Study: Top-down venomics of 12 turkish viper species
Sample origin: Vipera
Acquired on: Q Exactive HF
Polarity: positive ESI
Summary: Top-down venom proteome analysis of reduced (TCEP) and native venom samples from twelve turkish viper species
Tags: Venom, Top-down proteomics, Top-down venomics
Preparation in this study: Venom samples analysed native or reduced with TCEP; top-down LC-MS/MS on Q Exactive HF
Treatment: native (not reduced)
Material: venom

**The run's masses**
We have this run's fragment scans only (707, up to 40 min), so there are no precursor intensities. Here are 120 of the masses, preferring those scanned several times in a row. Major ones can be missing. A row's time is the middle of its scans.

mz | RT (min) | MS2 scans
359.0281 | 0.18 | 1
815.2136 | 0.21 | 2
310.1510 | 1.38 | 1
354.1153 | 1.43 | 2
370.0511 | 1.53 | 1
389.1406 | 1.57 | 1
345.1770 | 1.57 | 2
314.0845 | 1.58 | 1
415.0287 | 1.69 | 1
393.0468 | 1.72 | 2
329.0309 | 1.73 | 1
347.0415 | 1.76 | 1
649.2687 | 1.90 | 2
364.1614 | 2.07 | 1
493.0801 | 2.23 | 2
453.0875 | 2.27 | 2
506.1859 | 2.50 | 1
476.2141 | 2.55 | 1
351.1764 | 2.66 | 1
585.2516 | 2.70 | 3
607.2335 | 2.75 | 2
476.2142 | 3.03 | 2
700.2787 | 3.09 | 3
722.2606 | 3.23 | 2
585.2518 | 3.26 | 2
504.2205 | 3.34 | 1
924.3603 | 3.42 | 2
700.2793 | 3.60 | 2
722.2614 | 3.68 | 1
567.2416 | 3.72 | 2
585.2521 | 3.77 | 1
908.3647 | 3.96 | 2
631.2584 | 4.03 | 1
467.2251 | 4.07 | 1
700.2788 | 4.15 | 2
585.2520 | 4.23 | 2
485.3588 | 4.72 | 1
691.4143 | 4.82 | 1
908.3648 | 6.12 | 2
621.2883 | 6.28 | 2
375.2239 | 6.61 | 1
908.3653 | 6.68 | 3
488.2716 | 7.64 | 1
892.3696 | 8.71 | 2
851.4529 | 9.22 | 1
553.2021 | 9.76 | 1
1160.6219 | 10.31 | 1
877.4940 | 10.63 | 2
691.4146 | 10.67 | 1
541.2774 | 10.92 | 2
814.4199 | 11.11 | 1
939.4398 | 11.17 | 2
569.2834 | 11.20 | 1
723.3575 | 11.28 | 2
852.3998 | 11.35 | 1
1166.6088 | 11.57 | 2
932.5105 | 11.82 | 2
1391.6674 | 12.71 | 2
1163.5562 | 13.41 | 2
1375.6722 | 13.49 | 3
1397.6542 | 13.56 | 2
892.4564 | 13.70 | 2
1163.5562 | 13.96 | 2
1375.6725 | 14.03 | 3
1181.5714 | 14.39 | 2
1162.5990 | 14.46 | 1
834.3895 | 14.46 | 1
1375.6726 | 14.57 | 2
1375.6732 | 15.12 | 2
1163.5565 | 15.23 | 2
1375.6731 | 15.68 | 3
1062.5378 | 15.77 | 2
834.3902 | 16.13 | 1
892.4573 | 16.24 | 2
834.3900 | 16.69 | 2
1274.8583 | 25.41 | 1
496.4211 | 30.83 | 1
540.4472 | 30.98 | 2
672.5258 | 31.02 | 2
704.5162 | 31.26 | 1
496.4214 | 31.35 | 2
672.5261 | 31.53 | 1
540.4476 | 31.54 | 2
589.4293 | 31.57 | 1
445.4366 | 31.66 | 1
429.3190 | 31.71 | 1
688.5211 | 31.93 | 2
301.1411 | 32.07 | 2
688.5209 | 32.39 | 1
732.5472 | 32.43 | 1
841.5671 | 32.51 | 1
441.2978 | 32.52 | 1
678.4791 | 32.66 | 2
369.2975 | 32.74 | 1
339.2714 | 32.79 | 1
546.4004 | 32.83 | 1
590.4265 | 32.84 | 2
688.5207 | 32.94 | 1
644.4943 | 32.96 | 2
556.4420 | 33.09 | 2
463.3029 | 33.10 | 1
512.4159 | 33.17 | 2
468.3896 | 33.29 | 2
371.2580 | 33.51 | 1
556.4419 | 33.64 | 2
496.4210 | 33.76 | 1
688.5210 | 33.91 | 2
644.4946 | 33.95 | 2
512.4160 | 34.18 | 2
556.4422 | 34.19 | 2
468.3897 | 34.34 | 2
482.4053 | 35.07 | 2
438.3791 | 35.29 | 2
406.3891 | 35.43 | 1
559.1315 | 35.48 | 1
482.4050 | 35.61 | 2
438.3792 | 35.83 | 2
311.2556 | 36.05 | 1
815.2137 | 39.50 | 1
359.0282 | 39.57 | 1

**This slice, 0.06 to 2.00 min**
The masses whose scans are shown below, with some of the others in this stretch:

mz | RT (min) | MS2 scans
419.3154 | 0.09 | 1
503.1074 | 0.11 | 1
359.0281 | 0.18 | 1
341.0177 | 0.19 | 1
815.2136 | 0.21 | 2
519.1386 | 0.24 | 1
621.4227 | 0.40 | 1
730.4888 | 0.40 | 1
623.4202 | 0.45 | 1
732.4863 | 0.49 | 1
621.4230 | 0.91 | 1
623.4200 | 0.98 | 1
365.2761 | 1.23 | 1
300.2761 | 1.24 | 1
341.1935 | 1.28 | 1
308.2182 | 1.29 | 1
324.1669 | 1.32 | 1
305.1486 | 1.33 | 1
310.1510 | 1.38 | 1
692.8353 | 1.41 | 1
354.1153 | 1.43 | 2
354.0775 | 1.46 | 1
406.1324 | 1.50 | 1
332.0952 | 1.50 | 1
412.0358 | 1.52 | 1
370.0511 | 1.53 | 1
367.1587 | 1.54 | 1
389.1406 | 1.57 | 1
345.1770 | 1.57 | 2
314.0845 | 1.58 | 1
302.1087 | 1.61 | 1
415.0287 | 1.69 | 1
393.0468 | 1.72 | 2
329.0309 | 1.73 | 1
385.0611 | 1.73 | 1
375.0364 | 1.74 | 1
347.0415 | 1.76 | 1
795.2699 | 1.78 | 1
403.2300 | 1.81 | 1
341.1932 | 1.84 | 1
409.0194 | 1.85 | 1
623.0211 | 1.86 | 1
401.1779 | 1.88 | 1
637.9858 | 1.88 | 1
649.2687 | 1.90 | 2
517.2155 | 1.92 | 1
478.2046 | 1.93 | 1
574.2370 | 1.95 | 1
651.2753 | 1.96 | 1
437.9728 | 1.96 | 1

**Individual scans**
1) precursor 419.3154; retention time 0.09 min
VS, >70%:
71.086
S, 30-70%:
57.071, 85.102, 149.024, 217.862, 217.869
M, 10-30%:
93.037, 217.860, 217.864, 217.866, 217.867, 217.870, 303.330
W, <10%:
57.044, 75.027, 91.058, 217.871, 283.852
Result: Ion C26H43O4+, likely [M+H]+ of C26H42O4; structure open. Class: Benzene and substituted derivatives.
Annotated peaks: 149.024: C8H5O3+ | 85.102: C6H13+ | 71.086: C5H11+ | 57.071: C4H9+

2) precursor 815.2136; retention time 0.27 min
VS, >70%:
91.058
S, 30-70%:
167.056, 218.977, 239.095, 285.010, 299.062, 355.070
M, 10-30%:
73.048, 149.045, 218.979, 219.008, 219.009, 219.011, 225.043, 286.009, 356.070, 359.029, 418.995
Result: Likely siloxane background ion.

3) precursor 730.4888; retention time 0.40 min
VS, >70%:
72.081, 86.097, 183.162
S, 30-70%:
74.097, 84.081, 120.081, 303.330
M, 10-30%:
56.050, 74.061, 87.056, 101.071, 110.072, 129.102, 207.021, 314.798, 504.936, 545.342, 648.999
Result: Small ions: 129.102 C6H13N2O+, 120.081 C8H10N+, 110.072 C5H8N3+, 101.071 C4H9N2O+, 87.056 C3H7N2O+, 86.097 C5H12N+, 84.081 C5H10N+, 74.097 C4H12N+, 74.061 C3H8NO+, 72.081 C4H10N+, 56.050 C3H6N+. Often a marker: 120.081 (phenylalanine immonium), 110.072 (histidine immonium), 86.097 (leucine or isoleucine immonium); isomers are possible.

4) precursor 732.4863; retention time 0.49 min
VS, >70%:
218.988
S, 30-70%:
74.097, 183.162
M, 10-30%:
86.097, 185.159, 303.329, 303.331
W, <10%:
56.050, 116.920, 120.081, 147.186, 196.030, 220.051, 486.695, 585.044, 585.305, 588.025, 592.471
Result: Small ions: 120.081 C8H10N+, 86.097 C5H12N+, 74.097 C4H12N+, 56.050 C3H6N+.

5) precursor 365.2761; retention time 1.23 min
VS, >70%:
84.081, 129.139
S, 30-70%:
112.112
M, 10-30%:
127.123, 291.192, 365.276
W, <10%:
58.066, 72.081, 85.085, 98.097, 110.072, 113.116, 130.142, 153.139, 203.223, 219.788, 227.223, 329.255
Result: Ion C16H37N4O5+, likely [M+H]+ of C16H36N4O5; structure open. Class: Organooxygen compounds.
Annotated peaks: 365.276: precursor | 291.192: C13H27N2O5+ (C3H10N2 lost) | 227.223: C12H27N4+ (C4H10O5 lost) | 203.223: C10H27N4+ (C6H10O5 lost) | 129.139: C7H17N2+ | 127.123: C7H15N2+ | 112.112: C7H14N+ | 98.097: C6H12N+ | 84.081: C5H10N+

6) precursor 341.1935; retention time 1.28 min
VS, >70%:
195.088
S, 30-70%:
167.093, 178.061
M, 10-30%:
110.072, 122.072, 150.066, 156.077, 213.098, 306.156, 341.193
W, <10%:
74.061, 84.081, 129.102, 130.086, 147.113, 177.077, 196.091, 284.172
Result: Ion C14H25N6O4+, likely [M+H]+ of C14H24N6O4; structure open.
Annotated peaks: 341.193: precursor | 306.156: C14H20N5O3+ (H2O + NH3 lost) | 284.172: C12H22N5O3+ (C2H3NO lost) | 213.098: C8H13N4O3+ (C6H12N2O lost) | 195.088: C8H11N4O2+ (C6H14N2O2 lost) | 178.061: C8H8N3O2+ (C6H17N3O2 lost) | 177.077: C8H9N4O+ (C6H16N2O3 lost) | 167.093: C7H11N4O+ (C7H14N2O3 lost) | 156.077: C6H10N3O2+ (C8H15N3O2 lost) | 150.066: C7H8N3O+ (C7H17N3O3 lost) | 147.113: C6H15N2O2+ (C8H10N4O2 lost) | 130.086: C6H12NO2+ | 129.102: C6H13N2O+ | 122.072: C6H8N3+ | 110.072: C5H8N3+ | 84.081: C5H10N+ | 74.061: C3H8NO+

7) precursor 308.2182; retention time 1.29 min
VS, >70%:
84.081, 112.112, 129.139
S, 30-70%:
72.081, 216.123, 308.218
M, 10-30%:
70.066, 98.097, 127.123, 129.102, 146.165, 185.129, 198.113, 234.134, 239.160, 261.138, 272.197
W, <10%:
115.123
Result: Ion C13H30N3O5+, likely [M+H]+ of C13H29N3O5; structure open. Class: Organooxygen compounds.
Annotated peaks: 308.218: precursor | 272.197: C13H26N3O3+ (2 H2O lost) | 239.160: C9H23N2O5+ (C4H7N lost) | 234.134: C10H20NO5+ (C3H10N2 lost) | 216.123: C10H18NO4+ | 198.113: C10H16NO3+ | 146.165: C7H20N3+ (C6H10O5 lost) | 129.139: C7H17N2+ (C6H13NO5 lost) | 129.102: C6H13N2O+ (C7H17NO4 lost) | 127.123: C7H15N2+ (C6H15NO5 lost) | 115.123: C6H15N2+ (C7H15NO5 lost) | 112.112: C7H14N+ (C6H16N2O5 lost) | 98.097: C6H12N+ | 84.081: C5H10N+ | 72.081: C4H10N+ | 70.066: C4H8N+

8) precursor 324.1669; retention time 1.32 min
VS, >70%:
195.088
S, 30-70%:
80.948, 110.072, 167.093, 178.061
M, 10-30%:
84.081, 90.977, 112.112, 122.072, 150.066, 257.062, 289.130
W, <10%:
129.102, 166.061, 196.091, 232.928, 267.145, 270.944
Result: Ion formula C14H22N5O4+; adduct and structure open.
Annotated peaks: 289.130: C14H17N4O3+ (H2O + NH3 lost) | 267.145: C12H19N4O3+ (C2H3NO lost) | 195.088: C8H11N4O2+ (C6H11NO2 lost) | 178.061: C8H8N3O2+ (C6H14N2O2 lost) | 167.093: C7H11N4O+ (C7H11NO3 lost) | 166.061: C7H8N3O2+ (C7H14N2O2 lost) | 150.066: C7H8N3O+ (C7H14N2O3 lost) | 129.102: C6H13N2O+ (C8H9N3O3 lost) | 122.072: C6H8N3+ | 112.112: C7H14N+ | 110.072: C5H8N3+ | 84.081: C5H10N+

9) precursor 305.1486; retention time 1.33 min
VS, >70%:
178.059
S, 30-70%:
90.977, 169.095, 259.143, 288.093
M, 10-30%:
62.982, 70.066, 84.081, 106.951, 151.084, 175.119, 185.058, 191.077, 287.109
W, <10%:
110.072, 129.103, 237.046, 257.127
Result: Losses from the precursor: CH2O2 to 259.143. Small ions: 129.103 C6H13N2O+, 110.072 C5H8N3+, 84.081 C5H10N+, 70.066 C4H8N+. Often a marker: 84.081 (lysine or pipecolate immonium); isomers are possible.

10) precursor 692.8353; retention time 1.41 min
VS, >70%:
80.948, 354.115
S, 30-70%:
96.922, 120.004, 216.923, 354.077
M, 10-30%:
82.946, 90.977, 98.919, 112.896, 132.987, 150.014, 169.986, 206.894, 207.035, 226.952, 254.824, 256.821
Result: Likely inorganic or metal-containing ion.

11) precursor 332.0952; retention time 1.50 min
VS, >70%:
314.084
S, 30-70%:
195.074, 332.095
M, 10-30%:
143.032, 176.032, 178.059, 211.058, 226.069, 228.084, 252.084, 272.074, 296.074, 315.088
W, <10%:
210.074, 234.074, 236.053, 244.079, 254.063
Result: Tentatively N-acetylneuraminate, CC(=O)NC1C(O)CC(O)(C(=O)O)OC1C(O)C(O)CO (C11H19NO9, [M+Na]+).

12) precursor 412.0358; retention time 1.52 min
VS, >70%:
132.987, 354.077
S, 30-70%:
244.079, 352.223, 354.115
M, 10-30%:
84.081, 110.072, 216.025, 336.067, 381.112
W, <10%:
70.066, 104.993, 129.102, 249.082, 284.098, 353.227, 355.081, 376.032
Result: Small ions: 129.102 C6H13N2O+, 110.072 C5H8N3+, 84.081 C5H10N+, 70.066 C4H8N+.

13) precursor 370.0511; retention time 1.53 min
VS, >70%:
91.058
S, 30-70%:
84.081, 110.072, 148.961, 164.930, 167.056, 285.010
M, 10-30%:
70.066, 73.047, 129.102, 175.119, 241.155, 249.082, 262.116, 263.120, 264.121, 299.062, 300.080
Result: Ion formula C11H18KNNaO9+; adduct and structure open. This ion alone may not settle the call. Some main peaks are unassigned, so the spectrum may be mixed.

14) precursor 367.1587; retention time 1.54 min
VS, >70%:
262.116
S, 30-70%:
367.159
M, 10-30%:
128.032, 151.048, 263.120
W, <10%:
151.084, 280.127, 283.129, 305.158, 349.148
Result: Ion C14H24N4NaO6+, likely [M+Na]+ of C14H24N4O6; structure open.
Chance of each structure for C14H24N4O6 [M+Na]+: NCCCCC(NC(=O)C1CCC(=O)N1)C(=O)NC(CO)C(=O)O 0.44 | something else 0.56
Annotated peaks: 367.159: precursor | 280.127: C11H19N3NaO4+ (C3H5NO2 lost) | 262.116: C11H17N3NaO3+ (C3H7NO3 lost) | 151.048: C5H8N2NaO2+ | 128.032: C3H7NNaO3+

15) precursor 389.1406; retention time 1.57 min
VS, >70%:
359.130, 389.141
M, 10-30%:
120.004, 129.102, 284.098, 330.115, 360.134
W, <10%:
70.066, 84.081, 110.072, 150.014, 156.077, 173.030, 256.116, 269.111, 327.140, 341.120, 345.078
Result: Comes out with scan 14, and the two masses fit one molecule, C14H24N4O6, as [M+Na]+ there and [M+2Na-H]+ here. Without that clue: Losses from the precursor: CH2O to 359.130. Small ions: 129.102 C6H13N2O+, 84.081 C5H10N+.

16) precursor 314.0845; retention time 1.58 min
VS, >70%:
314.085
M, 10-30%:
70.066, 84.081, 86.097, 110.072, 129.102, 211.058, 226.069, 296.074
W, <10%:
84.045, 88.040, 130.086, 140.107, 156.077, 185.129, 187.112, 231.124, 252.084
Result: Tentative composition C11H17NNaO8+. A better scan would help confirm this.
Annotated peaks: 314.085: precursor | 296.074: C11H15NNaO7+ (H2O lost) | 252.084: C10H15NNaO5+ (CH2O3 lost) | 226.069: C8H13NNaO5+ (C3H4O3 lost) | 211.058: C8H12NaO5+ (C3H5NO3 lost) | 140.107: C8H14NO+ (C3H3NaO7 lost) | 130.086: C6H12NO2+ (C5H5NaO6 lost) | 88.040: C3H6NO2+ | 86.097: C5H12N+ | 84.081: C5H10N+ | 84.045: C4H6NO+ | 70.066: C4H8N+

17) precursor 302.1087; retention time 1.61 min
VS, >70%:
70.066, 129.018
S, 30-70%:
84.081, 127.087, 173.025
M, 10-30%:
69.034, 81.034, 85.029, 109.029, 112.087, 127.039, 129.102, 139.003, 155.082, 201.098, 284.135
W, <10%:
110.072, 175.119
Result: Small ions: 112.087 C5H10N3+, 110.072 C5H8N3+, 85.029 C4H5O2+, 84.081 C5H10N+, 81.034 C5H5O+, 70.066 C4H8N+, 69.034 C4H5O+. Often a marker: 84.081 (lysine or pipecolate immonium), 70.066 (proline immonium); isomers are possible.

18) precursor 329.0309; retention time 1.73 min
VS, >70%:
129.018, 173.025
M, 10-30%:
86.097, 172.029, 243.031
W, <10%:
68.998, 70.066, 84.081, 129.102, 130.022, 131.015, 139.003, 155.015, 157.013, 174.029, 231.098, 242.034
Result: Losses from the precursor: C3H2O3 to 243.031. Small ions: 86.097 C5H12N+, 70.066 C4H8N+.

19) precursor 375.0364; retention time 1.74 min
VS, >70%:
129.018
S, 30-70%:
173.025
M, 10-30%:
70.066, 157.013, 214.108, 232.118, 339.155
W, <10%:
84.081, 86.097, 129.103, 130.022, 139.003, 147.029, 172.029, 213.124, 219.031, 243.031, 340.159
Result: Small ions: 129.103 C6H13N2O+, 84.081 C5H10N+, 70.066 C4H8N+.

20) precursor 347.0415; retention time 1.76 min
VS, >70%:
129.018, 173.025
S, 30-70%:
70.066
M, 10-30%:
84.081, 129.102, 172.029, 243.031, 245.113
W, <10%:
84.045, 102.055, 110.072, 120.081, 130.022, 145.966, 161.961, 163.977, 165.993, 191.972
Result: Small ions: 129.102 C6H13N2O+, 129.018 C5H5O4+, 120.081 C8H10N+, 102.055 C4H8NO2+, 84.081 C5H10N+, 84.045 C4H6NO+, 70.066 C4H8N+. Often a marker: 84.081 (lysine or pipecolate immonium), 70.066 (proline immonium); isomers are possible.

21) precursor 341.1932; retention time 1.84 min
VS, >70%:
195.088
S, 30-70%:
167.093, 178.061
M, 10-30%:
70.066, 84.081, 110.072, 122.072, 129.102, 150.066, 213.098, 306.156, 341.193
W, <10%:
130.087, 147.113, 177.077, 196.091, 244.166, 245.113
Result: Ion C14H25N6O4+, likely [M+H]+ of C14H24N6O4; structure open.
Annotated peaks: 341.193: precursor | 306.156: C14H20N5O3+ (H2O + NH3 lost) | 244.166: C11H22N3O3+ (C3H3N3O lost) | 213.098: C8H13N4O3+ (C6H12N2O lost) | 195.088: C8H11N4O2+ (C6H14N2O2 lost) | 178.061: C8H8N3O2+ (C6H17N3O2 lost) | 177.077: C8H9N4O+ (C6H16N2O3 lost) | 167.093: C7H11N4O+ (C7H14N2O3 lost) | 150.066: C7H8N3O+ (C7H17N3O3 lost) | 147.113: C6H15N2O2+ (C8H10N4O2 lost) | 130.087: C6H12NO2+ | 129.102: C6H13N2O+ | 122.072: C6H8N3+ | 110.072: C5H8N3+ | 84.081: C5H10N+ | 70.066: C4H8N+

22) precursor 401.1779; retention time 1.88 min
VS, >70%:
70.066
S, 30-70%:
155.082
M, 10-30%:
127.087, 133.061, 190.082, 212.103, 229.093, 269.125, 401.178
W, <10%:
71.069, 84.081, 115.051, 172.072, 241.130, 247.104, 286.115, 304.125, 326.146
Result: Tentative composition C15H25N6O7+. Class: Polypeptides.
Chance of each structure for C15H24N6O7 [M+H]+: NCC(=O)N1CCCC1C(=O)NC(CC(N)=O)C(=O)NCC(=O)NCC(=O)O 0.10 | NCC(=O)N1CCCC1C(=O)NC(CC(N)=O)C(=O)NC(CC(N)=O)C(=O)O (in silico) 0.04 | NC(=O)CC(NC(=O)CNC(=O)C1CCCN1)C(=O)NCC(=O)NCC(=O)O (in silico) 0.03 | something else 0.83
Annotated peaks: 401.178: precursor | 304.125: C10H18N5O6+ (C5H7NO lost) | 286.115: C10H16N5O5+ (C5H9NO2 lost) | 269.125: C11H17N4O4+ (C4H8N2O3 lost) | 247.104: C8H15N4O5+ (C7H10N2O2 lost) | 229.093: C8H13N4O4+ (C7H12N2O3 lost) | 212.103: C9H14N3O3+ (C6H11N3O4 lost) | 190.082: C6H12N3O4+ | 172.072: C6H10N3O3+ | 155.082: C7H11N2O2+ | 133.061: C4H9N2O3+ | 127.087: C6H11N2O+ | 115.051: C4H7N2O2+ | 70.066: C4H8N+

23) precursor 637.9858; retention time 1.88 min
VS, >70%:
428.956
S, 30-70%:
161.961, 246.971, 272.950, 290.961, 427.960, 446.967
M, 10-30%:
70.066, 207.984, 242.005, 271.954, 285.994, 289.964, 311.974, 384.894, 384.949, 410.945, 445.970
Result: Likely inorganic or metal-containing ion.

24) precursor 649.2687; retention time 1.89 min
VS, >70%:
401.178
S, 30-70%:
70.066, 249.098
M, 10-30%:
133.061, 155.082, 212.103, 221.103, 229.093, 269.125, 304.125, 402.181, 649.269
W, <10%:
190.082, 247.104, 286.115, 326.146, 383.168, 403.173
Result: Ion C26H37N10O10+, likely [M+H]+ of C26H36N10O10; structure open. Class: Polypeptides.
Chance of each structure for C26H36N10O10 [M+H]+: O=C(O)CNC(=O)CNC(=O)CNC(=O)CNC(=O)CNC(=O)C1CCCN1C(=O)C(Cc1cnc[nH]1)NC(=O)C1CCC(=O)N1 (in silico) 0.14 | something else 0.86
Annotated peaks: 649.269: precursor | 247.104: C8H15N4O5+ | 212.103: C9H14N3O3+ | 190.082: C6H12N3O4+ | 155.082: C7H11N2O2+ | 133.061: C4H9N2O3+ | 70.066: C4H8N+

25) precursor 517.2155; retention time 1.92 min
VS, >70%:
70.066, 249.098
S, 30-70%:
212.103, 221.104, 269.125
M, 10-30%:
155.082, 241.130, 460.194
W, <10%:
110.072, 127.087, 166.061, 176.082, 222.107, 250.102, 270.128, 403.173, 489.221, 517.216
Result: Tentative composition C22H29N8O7+. This ion alone may not settle the call.
Annotated peaks: 517.216: precursor | 489.221: C21H29N8O6+ (CO lost) | 460.194: C20H26N7O6+ (C2H3NO lost) | 403.173: C18H23N6O5+ (C4H6N2O2 lost) | 269.125: C11H17N4O4+ | 212.103: C9H14N3O3+ | 176.082: C9H10N3O+ | 166.061: C7H8N3O2+ | 155.082: C7H11N2O2+ | 127.087: C6H11N2O+ | 110.072: C5H8N3+ | 70.066: C4H8N+

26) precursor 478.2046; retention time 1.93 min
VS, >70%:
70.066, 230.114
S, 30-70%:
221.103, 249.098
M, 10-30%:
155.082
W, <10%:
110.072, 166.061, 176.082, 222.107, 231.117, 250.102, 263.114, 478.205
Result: Ion formula C20H28N7O7+; adduct and structure open. Class: Polypeptides.
Annotated peaks: 478.205: precursor | 230.114: C9H16N3O4+ | 176.082: C9H10N3O+ | 155.082: C7H11N2O2+ | 110.072: C5H8N3+ | 70.066: C4H8N+

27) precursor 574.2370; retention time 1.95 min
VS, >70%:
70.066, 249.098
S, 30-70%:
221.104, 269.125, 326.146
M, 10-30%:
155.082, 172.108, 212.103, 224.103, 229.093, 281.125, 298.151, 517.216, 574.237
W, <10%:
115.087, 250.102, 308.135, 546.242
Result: Small ions: 172.108 C7H14N3O2+, 155.082 C7H11N2O2+, 115.087 C5H11N2O+, 70.066 C4H8N+. Often a marker: 70.066 (proline immonium); isomers are possible. Ranked ion formulas (unconfirmed): C21H41N3O13P+, score 0.33.

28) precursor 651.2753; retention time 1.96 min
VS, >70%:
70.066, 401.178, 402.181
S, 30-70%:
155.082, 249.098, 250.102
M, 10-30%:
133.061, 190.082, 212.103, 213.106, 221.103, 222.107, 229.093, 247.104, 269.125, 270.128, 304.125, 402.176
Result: Ion C26H37N10O10+, likely [M+H]+ of C26H36N10O10; structure open. What was isolated is the M+2 isotope of that ion.

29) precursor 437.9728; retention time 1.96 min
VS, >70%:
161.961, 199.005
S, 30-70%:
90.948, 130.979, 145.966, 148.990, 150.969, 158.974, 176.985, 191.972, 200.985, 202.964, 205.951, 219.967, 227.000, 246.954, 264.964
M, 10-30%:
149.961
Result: Likely inorganic or metal-containing ion.

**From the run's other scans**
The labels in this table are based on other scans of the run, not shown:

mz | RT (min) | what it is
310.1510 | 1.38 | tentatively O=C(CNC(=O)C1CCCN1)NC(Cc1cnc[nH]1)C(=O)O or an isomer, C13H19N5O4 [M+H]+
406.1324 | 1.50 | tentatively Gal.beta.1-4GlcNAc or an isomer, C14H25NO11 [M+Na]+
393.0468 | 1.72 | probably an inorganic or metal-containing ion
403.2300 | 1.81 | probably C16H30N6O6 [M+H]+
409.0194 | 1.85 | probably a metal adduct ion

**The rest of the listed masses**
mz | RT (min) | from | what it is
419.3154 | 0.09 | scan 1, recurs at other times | probably C26H42O4 [M+H]+ (perhaps background, or a peak's tail)
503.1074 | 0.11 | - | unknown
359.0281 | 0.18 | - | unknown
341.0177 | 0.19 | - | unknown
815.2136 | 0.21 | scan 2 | probably a siloxane background ion
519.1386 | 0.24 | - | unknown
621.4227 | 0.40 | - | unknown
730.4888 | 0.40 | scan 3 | unknown
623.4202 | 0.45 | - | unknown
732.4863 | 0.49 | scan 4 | unknown
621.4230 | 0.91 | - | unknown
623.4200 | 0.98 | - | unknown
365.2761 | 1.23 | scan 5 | probably C16H36N4O5 [M+H]+
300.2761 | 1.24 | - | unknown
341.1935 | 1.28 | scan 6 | probably C14H24N6O4 [M+H]+
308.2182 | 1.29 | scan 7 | probably C13H29N3O5 [M+H]+
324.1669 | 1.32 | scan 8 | C14H22N5O4+
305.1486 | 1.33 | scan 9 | unknown
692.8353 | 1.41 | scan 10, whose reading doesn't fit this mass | unknown
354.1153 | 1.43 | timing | probably [M+2Na-H]+ of the molecule that gives 310.1510 (tentatively O=C(CNC(=O)C1CCCN1)NC(Cc1cnc[nH]1)C(=O)O or an isomer)
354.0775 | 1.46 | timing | probably [M+2Na-H]+ of the molecule that gives 332.0952 (tentatively N-acetylneuraminate)
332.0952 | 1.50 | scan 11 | tentatively N-acetylneuraminate, C11H19NO9 [M+Na]+
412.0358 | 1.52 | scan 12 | unknown
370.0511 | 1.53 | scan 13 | probably C11H18KNNaO9+ (the spectrum may be mixed)
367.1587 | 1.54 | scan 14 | probably C14H24N4O6 [M+Na]+
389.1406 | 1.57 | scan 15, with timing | probably [M+2Na-H]+ of the molecule that gives 367.1587 (C14H24N4O6)
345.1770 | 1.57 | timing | probably [M+H]+ of the molecule that gives 367.1587 (C14H24N4O6)
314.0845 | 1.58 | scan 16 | tentatively C11H17NNaO8+
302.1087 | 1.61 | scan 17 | unknown
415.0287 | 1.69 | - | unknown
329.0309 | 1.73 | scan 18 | unknown
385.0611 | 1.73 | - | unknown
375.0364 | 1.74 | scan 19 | unknown
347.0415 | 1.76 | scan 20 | unknown
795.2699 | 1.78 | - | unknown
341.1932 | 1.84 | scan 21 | probably C14H24N6O4 [M+H]+
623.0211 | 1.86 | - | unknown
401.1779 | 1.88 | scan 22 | tentatively C15H25N6O7+
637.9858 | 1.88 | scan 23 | probably an inorganic or metal-containing ion
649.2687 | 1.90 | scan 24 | probably C26H36N10O10 [M+H]+
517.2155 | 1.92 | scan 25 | tentatively C22H29N8O7+
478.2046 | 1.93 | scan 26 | C20H28N7O7+
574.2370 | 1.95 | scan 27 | unknown
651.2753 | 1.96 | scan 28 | perhaps an isotope peak of C26H37N10O10+
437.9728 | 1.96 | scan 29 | probably an inorganic or metal-containing ion

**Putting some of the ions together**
- At 1.38 min, 2 masses probably come from one molecule, tentatively O=C(CNC(=O)C1CCCN1)NC(Cc1cnc[nH]1)C(=O)O or an isomer (C13H19N5O4): 310.1510 [M+H]+ and 354.1153 [M+2Na-H]+.
- At 1.50 min, 2 masses probably come from one molecule, tentatively N-acetylneuraminate (C11H19NO9): 332.0952 [M+Na]+ and 354.0775 [M+2Na-H]+.
- At 1.54 min, 3 masses probably come from one molecule, C14H24N4O6: 367.1587 [M+Na]+, 345.1770 [M+H]+ and 389.1406 [M+2Na-H]+.